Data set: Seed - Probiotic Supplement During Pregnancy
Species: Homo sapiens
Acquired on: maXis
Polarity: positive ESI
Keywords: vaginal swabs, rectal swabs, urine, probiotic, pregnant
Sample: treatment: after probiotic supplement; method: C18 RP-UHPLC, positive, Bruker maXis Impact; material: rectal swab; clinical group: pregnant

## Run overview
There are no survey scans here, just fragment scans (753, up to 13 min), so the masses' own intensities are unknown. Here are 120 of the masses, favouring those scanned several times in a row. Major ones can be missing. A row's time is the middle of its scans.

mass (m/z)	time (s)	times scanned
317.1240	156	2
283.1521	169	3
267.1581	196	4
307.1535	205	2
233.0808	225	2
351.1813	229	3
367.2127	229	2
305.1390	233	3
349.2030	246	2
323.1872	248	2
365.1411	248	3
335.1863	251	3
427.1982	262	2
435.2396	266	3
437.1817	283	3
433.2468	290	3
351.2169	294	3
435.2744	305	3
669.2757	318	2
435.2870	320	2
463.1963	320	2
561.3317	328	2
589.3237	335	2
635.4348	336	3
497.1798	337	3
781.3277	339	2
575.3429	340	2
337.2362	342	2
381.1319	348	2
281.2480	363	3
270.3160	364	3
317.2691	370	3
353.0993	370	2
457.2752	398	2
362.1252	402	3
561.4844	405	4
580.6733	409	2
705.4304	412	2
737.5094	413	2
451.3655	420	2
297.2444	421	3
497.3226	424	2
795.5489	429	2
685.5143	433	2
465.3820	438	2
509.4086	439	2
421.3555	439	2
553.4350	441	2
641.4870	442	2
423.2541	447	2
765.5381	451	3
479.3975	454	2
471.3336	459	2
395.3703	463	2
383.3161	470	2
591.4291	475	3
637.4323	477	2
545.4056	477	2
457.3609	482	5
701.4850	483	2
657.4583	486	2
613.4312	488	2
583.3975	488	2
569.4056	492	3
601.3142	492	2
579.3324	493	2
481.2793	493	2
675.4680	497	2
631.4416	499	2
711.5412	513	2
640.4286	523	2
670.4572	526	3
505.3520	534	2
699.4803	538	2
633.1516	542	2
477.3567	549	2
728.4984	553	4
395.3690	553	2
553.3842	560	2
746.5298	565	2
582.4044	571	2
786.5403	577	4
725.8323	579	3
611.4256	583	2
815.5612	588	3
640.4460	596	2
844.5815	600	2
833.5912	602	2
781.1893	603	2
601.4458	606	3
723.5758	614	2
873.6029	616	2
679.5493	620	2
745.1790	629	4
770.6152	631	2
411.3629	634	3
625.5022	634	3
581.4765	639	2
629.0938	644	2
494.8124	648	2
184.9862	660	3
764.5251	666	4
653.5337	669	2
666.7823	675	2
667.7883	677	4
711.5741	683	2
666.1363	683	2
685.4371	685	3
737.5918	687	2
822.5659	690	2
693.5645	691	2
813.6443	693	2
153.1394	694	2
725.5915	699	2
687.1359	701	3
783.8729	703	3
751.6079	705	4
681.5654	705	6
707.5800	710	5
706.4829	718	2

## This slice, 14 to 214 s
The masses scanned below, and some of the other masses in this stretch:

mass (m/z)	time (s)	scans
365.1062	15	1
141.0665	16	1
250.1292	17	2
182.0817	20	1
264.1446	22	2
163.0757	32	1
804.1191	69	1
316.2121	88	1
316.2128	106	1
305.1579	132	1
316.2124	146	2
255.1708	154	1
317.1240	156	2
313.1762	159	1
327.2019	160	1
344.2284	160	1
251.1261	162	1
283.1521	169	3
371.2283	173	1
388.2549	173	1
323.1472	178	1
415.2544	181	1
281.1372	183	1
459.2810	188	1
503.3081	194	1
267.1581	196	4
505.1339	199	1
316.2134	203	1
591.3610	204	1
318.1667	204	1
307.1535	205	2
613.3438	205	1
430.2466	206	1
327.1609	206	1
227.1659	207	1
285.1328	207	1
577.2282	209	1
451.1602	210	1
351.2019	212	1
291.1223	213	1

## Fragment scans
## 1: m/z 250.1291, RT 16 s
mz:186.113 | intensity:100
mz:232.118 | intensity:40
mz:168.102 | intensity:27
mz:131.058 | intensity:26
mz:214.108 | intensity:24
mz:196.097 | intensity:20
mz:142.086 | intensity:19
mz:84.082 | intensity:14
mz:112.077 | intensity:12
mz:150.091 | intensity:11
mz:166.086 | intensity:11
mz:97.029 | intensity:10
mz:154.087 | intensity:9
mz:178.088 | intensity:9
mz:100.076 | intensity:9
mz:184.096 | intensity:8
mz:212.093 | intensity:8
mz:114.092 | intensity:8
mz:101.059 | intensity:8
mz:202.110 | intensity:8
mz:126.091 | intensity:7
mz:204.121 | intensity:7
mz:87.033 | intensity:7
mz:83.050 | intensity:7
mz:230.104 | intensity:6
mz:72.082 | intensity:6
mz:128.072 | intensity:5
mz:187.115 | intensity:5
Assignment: Likely formula C10H19NO6 ([M+H]+, ion C10H20NO6+). Likely class: Carboxylic acids and derivatives.
Chance of each structure for C10H19NO6 [M+H]+:
CC(C)C(NCC(=O)C(O)C(O)CO)C(=O)O: 0.10
CC(C)C(NCC1(O)OCC(O)C1O)C(=O)O (in silico): 0.06
CC(C)C(NC(C=O)C(O)C(O)CO)C(=O)O (in silico): 0.03
something else: 0.81
Peaks:
m/z 72.082 C4H10N+
m/z 83.050 C5H7O+
m/z 84.082 C5H10N+
m/z 97.029 C5H5O2+
m/z 100.076 C5H10NO+
m/z 101.059 C5H9O2+
m/z 112.077 C6H10NO+
m/z 114.092 C6H12NO+
m/z 126.091 C7H12NO+
m/z 128.072 C6H10NO2+
m/z 142.086 C7H12NO2+
m/z 150.091 C9H12NO+
m/z 154.087 C8H12NO2+
m/z 166.086 C9H12NO2+
m/z 168.102 C9H14NO2+
m/z 178.088 C10H12NO2+
m/z 184.096 C9H14NO3+
m/z 186.113 C9H16NO3+ (loss of CH2O2 + H2O)
m/z 196.097 C10H14NO3+ (loss of 3 H2O)
m/z 202.110 C9H16NO4+ (loss of CH4O2)
m/z 204.121 C9H18NO4+ (loss of CH2O2)
m/z 214.108 C10H16NO4+ (loss of 2 H2O)
m/z 232.118 C10H18NO5+ (loss of H2O)

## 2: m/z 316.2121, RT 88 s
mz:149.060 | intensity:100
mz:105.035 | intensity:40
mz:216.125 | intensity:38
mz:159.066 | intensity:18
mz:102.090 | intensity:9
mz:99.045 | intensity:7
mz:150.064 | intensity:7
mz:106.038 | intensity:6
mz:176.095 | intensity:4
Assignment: [M+H]+ of C16H29NO5; a weak lead is COC(=O)CCC(=O)OCCN1C(C)(C)CC(O)CC1(C)C or something close to it. This scan alone may not settle the call.
Chance of each structure for C16H29NO5 [M+H]+:
COC(=O)CCC(=O)OCCN1C(C)(C)CC(O)CC1(C)C: 0.33
C=C(CC(=O)OC)OOCCN1C(C)(C)CC(O)CC1(C)C: 0.06
COC(=O)CCC(=O)OCCN1C(C)(C)CCC(O)C1(C)C: 0.04
something else: 0.57
Peaks:
m/z 99.045 C5H7O2+
m/z 102.090 C5H12NO+
m/z 105.035 C7H5O+
m/z 149.060 C9H9O2+
m/z 159.066 C7H11O4+
m/z 216.125 C10H18NO4+

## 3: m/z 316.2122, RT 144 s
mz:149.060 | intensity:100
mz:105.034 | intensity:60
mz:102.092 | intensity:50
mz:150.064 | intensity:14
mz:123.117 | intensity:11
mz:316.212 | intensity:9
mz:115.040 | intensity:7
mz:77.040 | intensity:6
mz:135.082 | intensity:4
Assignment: Tentatively the lipid CAR 9:1;O (C16H29NO5, [M+H]+). This scan alone may not settle the call.
Peaks:
m/z 77.040 C6H5+
m/z 102.092 C5H12NO+
m/z 105.034 C7H5O+
m/z 115.040 C5H7O3+
m/z 123.117 C9H15+
m/z 135.082 C9H11O+
m/z 149.060 C9H9O2+
m/z 316.212 C16H30NO5+ (precursor)

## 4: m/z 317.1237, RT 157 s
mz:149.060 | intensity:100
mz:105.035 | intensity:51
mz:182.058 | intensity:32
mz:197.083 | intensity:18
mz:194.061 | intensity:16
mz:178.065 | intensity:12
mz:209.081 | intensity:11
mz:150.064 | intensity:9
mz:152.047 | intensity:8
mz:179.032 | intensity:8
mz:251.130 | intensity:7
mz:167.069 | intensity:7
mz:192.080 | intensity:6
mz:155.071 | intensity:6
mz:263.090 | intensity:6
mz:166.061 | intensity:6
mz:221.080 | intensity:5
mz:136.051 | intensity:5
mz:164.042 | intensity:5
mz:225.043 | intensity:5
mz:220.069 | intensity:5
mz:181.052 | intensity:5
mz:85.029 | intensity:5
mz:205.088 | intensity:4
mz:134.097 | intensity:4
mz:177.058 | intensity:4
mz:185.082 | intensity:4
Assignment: Likely formula C14H20O8 ([M+H]+, ion C14H21O8+). This scan alone may not settle the call.
Peaks:
m/z 85.029 C4H5O2+
m/z 105.035 C7H5O+
m/z 149.060 C9H9O2+
m/z 155.071 C8H11O3+
m/z 167.069 C9H11O3+
m/z 181.052 C9H9O4+
m/z 185.082 C9H13O4+
m/z 197.083 C10H13O4+
m/z 205.088 C12H13O3+
m/z 209.081 C11H13O4+
m/z 221.080 C12H13O4+
m/z 263.090 C14H15O5+ (loss of 3 H2O)

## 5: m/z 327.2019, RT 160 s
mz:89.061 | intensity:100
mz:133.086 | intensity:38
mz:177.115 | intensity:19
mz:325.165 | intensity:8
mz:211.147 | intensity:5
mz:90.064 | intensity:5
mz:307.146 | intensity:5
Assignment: Best structure, with high confidence: heptaethylene glycol, OCCOCCOCCOCCOCCOCCOCCO (C14H30O8, [M+H]+). Likely class: Organooxygen compounds.
Chance of each structure for C14H30O8 [M+H]+:
heptaethylene glycol, OCCOCCOCCOCCOCCOCCOCCO: 0.98
something else: 0.02
Peaks:
m/z 89.061 C4H9O2+ from *CCOCCO
m/z 133.086 C6H13O3+ from *CCOCCOCCO

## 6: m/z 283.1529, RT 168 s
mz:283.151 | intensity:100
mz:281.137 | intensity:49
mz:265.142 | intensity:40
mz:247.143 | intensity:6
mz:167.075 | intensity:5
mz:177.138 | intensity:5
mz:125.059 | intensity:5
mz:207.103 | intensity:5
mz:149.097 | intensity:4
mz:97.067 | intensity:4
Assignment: Best ion formula, uncertain: C13H24NaO5+. This scan alone may not settle the call.

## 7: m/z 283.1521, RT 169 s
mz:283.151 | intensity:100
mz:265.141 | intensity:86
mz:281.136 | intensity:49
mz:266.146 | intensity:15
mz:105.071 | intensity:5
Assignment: Best ion formula, uncertain: C13H24NaO5+.
Peaks:
m/z 105.071 C8H9+
m/z 265.141 C13H22NaO4+ (loss of H2O)
m/z 283.151 C13H24NaO5+ (precursor)

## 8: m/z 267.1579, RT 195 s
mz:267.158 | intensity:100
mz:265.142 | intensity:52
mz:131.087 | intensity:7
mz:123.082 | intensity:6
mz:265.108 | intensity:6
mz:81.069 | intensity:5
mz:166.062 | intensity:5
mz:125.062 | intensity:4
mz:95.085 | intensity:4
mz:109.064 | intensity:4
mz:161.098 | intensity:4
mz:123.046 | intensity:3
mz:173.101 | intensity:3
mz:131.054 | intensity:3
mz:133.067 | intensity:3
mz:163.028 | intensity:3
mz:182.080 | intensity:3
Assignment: Composition C15H23O4+; not identified further. This scan alone may not settle the call.

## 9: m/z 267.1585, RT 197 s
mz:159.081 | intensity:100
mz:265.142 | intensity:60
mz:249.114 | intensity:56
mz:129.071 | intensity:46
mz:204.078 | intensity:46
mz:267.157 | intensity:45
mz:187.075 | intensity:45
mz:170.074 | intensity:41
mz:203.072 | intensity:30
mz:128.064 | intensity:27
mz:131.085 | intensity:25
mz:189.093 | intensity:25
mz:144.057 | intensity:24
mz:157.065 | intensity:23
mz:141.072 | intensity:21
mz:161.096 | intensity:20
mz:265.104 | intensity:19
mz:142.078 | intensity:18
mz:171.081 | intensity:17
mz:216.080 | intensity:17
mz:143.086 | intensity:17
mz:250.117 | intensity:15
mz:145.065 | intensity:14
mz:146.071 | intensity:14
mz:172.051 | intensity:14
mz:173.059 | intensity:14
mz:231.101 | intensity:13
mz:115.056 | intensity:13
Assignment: Composition C15H23O4+; not identified further.

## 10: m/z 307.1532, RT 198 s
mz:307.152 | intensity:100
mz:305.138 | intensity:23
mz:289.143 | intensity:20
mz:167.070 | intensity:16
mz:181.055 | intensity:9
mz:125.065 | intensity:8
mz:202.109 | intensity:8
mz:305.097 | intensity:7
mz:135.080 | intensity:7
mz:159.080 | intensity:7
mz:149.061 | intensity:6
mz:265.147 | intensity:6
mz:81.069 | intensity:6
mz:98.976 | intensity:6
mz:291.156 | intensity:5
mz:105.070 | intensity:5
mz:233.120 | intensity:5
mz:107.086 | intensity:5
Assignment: Best ion formula, uncertain: C15H24NaO5+. This ion alone may not settle the call.
Peaks:
m/z 105.070 C8H9+
m/z 107.086 C8H11+
m/z 149.061 C9H9O2+
m/z 159.080 C11H11O+
m/z 233.120 C14H17O3+
m/z 265.147 C15H21O4+
m/z 289.143 C15H22NaO4+ (loss of H2O)
m/z 307.152 C15H24NaO5+ (precursor)

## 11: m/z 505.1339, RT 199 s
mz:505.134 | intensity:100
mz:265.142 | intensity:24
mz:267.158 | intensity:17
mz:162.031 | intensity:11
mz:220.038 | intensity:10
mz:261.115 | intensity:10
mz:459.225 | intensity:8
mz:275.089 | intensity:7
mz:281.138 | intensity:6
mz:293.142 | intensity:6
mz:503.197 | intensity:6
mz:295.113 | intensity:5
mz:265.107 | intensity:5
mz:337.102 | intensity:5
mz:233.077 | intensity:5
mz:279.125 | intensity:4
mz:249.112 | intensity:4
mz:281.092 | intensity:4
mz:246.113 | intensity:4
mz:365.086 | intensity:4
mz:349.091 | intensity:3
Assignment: Composition C22H26NaO12+; not identified further. Likely class: Tannins. This scan alone may not settle the call.
Peaks:
m/z 233.077 C11H14NaO4+
m/z 261.115 C15H17O4+
m/z 279.125 C15H19O5+
m/z 293.142 C16H21O5+
m/z 337.102 C18H18NaO5+
m/z 505.134 C22H26NaO12+ (precursor)

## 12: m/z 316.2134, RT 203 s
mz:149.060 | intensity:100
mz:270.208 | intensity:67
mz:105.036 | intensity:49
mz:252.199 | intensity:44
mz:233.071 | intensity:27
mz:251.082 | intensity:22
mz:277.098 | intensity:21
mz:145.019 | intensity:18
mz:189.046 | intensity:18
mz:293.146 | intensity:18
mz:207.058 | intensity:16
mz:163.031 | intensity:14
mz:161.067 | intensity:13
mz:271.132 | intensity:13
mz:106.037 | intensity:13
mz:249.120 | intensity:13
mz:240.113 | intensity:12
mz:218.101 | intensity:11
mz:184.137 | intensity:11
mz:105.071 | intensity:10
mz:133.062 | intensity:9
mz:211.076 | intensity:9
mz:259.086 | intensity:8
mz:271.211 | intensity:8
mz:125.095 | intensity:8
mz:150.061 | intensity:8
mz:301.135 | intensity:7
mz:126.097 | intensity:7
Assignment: Best ion formula, uncertain: C16H30NO5+.

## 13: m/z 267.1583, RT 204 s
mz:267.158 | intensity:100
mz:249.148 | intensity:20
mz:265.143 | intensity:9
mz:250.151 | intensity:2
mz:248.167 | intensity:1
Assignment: [M+Na]+ of C13H24O4; a weak lead is Brassylic acid, O=C(O)CCCCCCCCCCCC(=O)O or something close to it.
Chance of each structure for C13H24O4 [M+Na]+:
Brassylic acid, O=C(O)CCCCCCCCCCCC(=O)O: 0.41
7-Megastigmene-3,5,6,9-tetraol, CC(O)C=CC1(O)C(C)(C)CC(O)CC1(C)O: 0.03
something else: 0.56
Peaks:
m/z 249.148 C13H22NaO3+ (loss of H2O)
m/z 267.158 C13H24NaO4+ (precursor)

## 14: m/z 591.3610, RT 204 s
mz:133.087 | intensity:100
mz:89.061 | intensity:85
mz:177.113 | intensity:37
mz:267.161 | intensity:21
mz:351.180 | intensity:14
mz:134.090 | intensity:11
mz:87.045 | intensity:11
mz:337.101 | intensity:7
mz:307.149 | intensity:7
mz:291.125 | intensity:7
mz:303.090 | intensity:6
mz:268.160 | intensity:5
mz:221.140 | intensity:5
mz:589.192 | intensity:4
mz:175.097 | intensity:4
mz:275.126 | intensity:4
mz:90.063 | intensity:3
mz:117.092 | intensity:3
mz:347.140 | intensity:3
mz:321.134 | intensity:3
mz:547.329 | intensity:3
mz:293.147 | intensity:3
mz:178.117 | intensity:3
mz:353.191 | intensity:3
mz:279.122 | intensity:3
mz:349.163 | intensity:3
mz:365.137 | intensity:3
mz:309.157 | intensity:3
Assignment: Formula C26H54O14, ion [M+H]+. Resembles HO-PEG13-OH (C(COCCOCCOCCOCCO)OCCOCCOCCOCCOCCOCCOCCOCCO) but not peak for peak; possibly an isomer.
Peaks:
m/z 87.045 C4H7O2+
m/z 89.061 C4H9O2+
m/z 117.092 C6H13O2+
m/z 133.087 C6H13O3+
m/z 175.097 C8H15O4+
m/z 177.113 C8H17O4+
m/z 221.140 C10H21O5+

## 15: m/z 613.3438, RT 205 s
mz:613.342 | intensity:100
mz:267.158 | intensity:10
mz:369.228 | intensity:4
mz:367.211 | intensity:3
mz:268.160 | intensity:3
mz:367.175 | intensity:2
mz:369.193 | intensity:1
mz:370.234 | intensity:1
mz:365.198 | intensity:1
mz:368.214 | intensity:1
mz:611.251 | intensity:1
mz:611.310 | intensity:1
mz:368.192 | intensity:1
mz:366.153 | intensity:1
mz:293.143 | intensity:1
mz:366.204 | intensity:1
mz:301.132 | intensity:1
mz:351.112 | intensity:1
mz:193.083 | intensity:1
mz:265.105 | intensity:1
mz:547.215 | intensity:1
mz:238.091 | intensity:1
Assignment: Elutes with scan 14, and together they fit one molecule, C26H54O14, as [M+H]+ there and [M+Na]+ here. The ion is then C26H54NaO14+.

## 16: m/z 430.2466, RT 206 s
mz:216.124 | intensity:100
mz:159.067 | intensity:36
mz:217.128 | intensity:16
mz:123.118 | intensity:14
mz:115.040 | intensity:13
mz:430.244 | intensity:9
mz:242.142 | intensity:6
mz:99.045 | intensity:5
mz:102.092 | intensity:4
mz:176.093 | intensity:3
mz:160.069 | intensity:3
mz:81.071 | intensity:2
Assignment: Likely COC(=O)CCC(=O)OCCN1C(C)(C)CC(OC(=O)CCC(=O)OC)CC1(C)C (C21H35NO8, [M+H]+). Likely class: Carboxylic acids and derivatives.
Chance of each structure for C21H35NO8 [M+H]+:
COC(=O)CCC(=O)OCCN1C(C)(C)CC(OC(=O)CCC(=O)OC)CC1(C)C: 0.78
something else: 0.22
Peaks:
m/z 99.045 C5H7O2+
m/z 102.092 C5H12NO+
m/z 115.040 C5H7O3+ from *C(=O)CCC(=O)OC
m/z 123.118 C9H15+
m/z 159.067 C7H11O4+ from *CCOC(=O)CCC(=O)OC
m/z 216.124 C10H18NO4+
m/z 242.142 C12H20NO4+
m/z 430.244 C21H36NO8+ (precursor)

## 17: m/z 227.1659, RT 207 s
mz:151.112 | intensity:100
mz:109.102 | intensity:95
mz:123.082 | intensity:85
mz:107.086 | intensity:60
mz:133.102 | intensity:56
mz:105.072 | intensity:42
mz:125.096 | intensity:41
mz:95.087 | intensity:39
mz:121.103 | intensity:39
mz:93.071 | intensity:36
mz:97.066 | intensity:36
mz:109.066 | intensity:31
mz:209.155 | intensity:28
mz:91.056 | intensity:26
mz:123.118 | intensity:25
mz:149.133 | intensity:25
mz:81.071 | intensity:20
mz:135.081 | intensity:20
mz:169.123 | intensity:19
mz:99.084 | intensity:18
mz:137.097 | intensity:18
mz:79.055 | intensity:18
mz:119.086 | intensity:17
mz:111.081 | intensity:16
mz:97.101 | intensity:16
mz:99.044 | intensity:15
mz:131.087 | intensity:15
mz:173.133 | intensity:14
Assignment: Likely formula C13H22O3 ([M+H]+, ion C13H23O3+).
Peaks:
m/z 79.055 C6H7+
m/z 81.071 C6H9+
m/z 91.056 C7H7+
m/z 93.071 C7H9+
m/z 95.087 C7H11+
m/z 97.066 C6H9O+
m/z 97.101 C7H13+
m/z 99.044 C5H7O2+
m/z 105.072 C8H9+
m/z 107.086 C8H11+
m/z 109.066 C7H9O+
m/z 109.102 C8H13+
m/z 111.081 C7H11O+
m/z 119.086 C9H11+
m/z 121.103 C9H13+
m/z 123.082 C8H11O+
m/z 123.118 C9H15+
m/z 125.096 C8H13O+
m/z 131.087 C10H11+
m/z 133.102 C10H13+
m/z 137.097 C9H13O+ (loss of C4H10O2)
m/z 149.133 C11H17+ (loss of C2H6O3)
m/z 151.112 C10H15O+ (loss of C3H8O2)
m/z 169.123 C10H17O2+ (loss of C3H6O)
m/z 173.133 C13H17+ (loss of 3 H2O)
m/z 209.155 C13H21O2+ (loss of H2O)

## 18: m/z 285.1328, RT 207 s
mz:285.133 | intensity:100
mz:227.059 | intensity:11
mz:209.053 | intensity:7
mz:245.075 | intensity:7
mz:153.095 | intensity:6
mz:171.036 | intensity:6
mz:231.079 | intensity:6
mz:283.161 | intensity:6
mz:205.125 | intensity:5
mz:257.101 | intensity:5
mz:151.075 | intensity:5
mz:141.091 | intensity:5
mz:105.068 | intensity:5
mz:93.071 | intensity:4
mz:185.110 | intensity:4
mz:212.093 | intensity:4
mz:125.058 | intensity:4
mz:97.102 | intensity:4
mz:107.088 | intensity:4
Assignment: Composition C14H21O6+; not identified further. This scan alone may not settle the call.

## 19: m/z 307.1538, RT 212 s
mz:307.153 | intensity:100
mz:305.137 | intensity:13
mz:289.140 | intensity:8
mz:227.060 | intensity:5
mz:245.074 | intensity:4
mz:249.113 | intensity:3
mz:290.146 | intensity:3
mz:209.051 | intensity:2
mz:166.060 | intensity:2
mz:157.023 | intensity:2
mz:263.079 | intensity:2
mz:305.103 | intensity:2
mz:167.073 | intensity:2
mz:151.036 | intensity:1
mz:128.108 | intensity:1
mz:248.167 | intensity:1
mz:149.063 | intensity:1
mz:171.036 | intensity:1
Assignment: Best ion formula, uncertain: C15H24NaO5+. This scan alone may not settle the call.

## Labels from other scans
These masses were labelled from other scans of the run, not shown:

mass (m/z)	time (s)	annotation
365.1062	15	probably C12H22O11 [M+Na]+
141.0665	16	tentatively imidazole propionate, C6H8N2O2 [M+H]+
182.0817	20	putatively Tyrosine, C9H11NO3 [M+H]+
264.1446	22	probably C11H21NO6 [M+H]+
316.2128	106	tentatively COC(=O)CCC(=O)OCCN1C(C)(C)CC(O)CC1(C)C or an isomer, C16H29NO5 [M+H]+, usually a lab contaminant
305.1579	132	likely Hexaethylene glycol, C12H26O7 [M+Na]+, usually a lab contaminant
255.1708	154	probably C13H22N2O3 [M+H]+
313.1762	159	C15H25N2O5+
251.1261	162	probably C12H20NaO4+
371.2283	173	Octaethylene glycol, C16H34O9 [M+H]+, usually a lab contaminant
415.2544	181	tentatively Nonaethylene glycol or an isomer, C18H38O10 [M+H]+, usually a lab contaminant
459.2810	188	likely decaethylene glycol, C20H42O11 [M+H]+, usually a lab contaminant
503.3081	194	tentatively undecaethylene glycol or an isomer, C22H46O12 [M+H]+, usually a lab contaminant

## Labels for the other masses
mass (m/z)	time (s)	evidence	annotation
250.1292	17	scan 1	probably C10H19NO6 [M+H]+
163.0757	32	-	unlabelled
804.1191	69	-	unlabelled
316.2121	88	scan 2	tentatively COC(=O)CCC(=O)OCCN1C(C)(C)CC(O)CC1(C)C or an isomer, C16H29NO5 [M+H]+, usually a lab contaminant
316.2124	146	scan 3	tentatively CAR 9:1;O, C16H29NO5 [M+H]+
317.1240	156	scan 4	probably C14H20O8 [M+H]+
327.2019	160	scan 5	heptaethylene glycol, C14H30O8 [M+H]+, usually a lab contaminant
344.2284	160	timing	probably [M+NH4]+ of the molecule that gives 327.2019 (heptaethylene glycol), usually a lab contaminant
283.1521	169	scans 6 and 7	tentatively C13H24NaO5+
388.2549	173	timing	probably [M+NH4]+ of the molecule that gives 371.2283 (Octaethylene glycol), usually a lab contaminant
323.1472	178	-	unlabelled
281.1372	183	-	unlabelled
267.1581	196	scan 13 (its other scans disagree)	tentatively Brassylic acid or an isomer, C13H24O4 [M+Na]+, usually a lab contaminant
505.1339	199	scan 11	probably C22H26NaO12+
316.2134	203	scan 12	tentatively C16H30NO5+
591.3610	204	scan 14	tentatively HO-PEG13-OH or an isomer, C26H54O14 [M+H]+, usually a lab contaminant
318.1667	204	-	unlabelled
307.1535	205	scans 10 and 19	tentatively C15H24NaO5+
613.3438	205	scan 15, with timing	probably [M+Na]+ of the molecule that gives 591.3610 (tentatively HO-PEG13-OH or an isomer), usually a lab contaminant
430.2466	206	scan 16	likely COC(=O)CCC(=O)OCCN1C(C)(C)CC(OC(=O)CCC(=O)OC)CC1(C)C, C21H35NO8 [M+H]+, usually a lab contaminant
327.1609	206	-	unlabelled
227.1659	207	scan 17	probably C13H22O3 [M+H]+
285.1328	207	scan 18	probably C14H21O6+
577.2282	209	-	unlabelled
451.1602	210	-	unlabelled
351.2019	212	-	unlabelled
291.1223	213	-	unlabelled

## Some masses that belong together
- At 160 s, 2 masses probably come from one molecule, heptaethylene glycol (C14H30O8), usually a lab contaminant: 327.2019 [M+H]+ and 344.2284 [M+NH4]+.
- At 173 s, 2 masses probably come from one molecule, Octaethylene glycol (C16H34O9), usually a lab contaminant: 371.2283 [M+H]+ and 388.2549 [M+NH4]+.
- At 204 s, 2 masses probably come from one molecule, tentatively HO-PEG13-OH or an isomer (C26H54O14), usually a lab contaminant: 591.3610 [M+H]+ and 613.3438 [M+Na]+.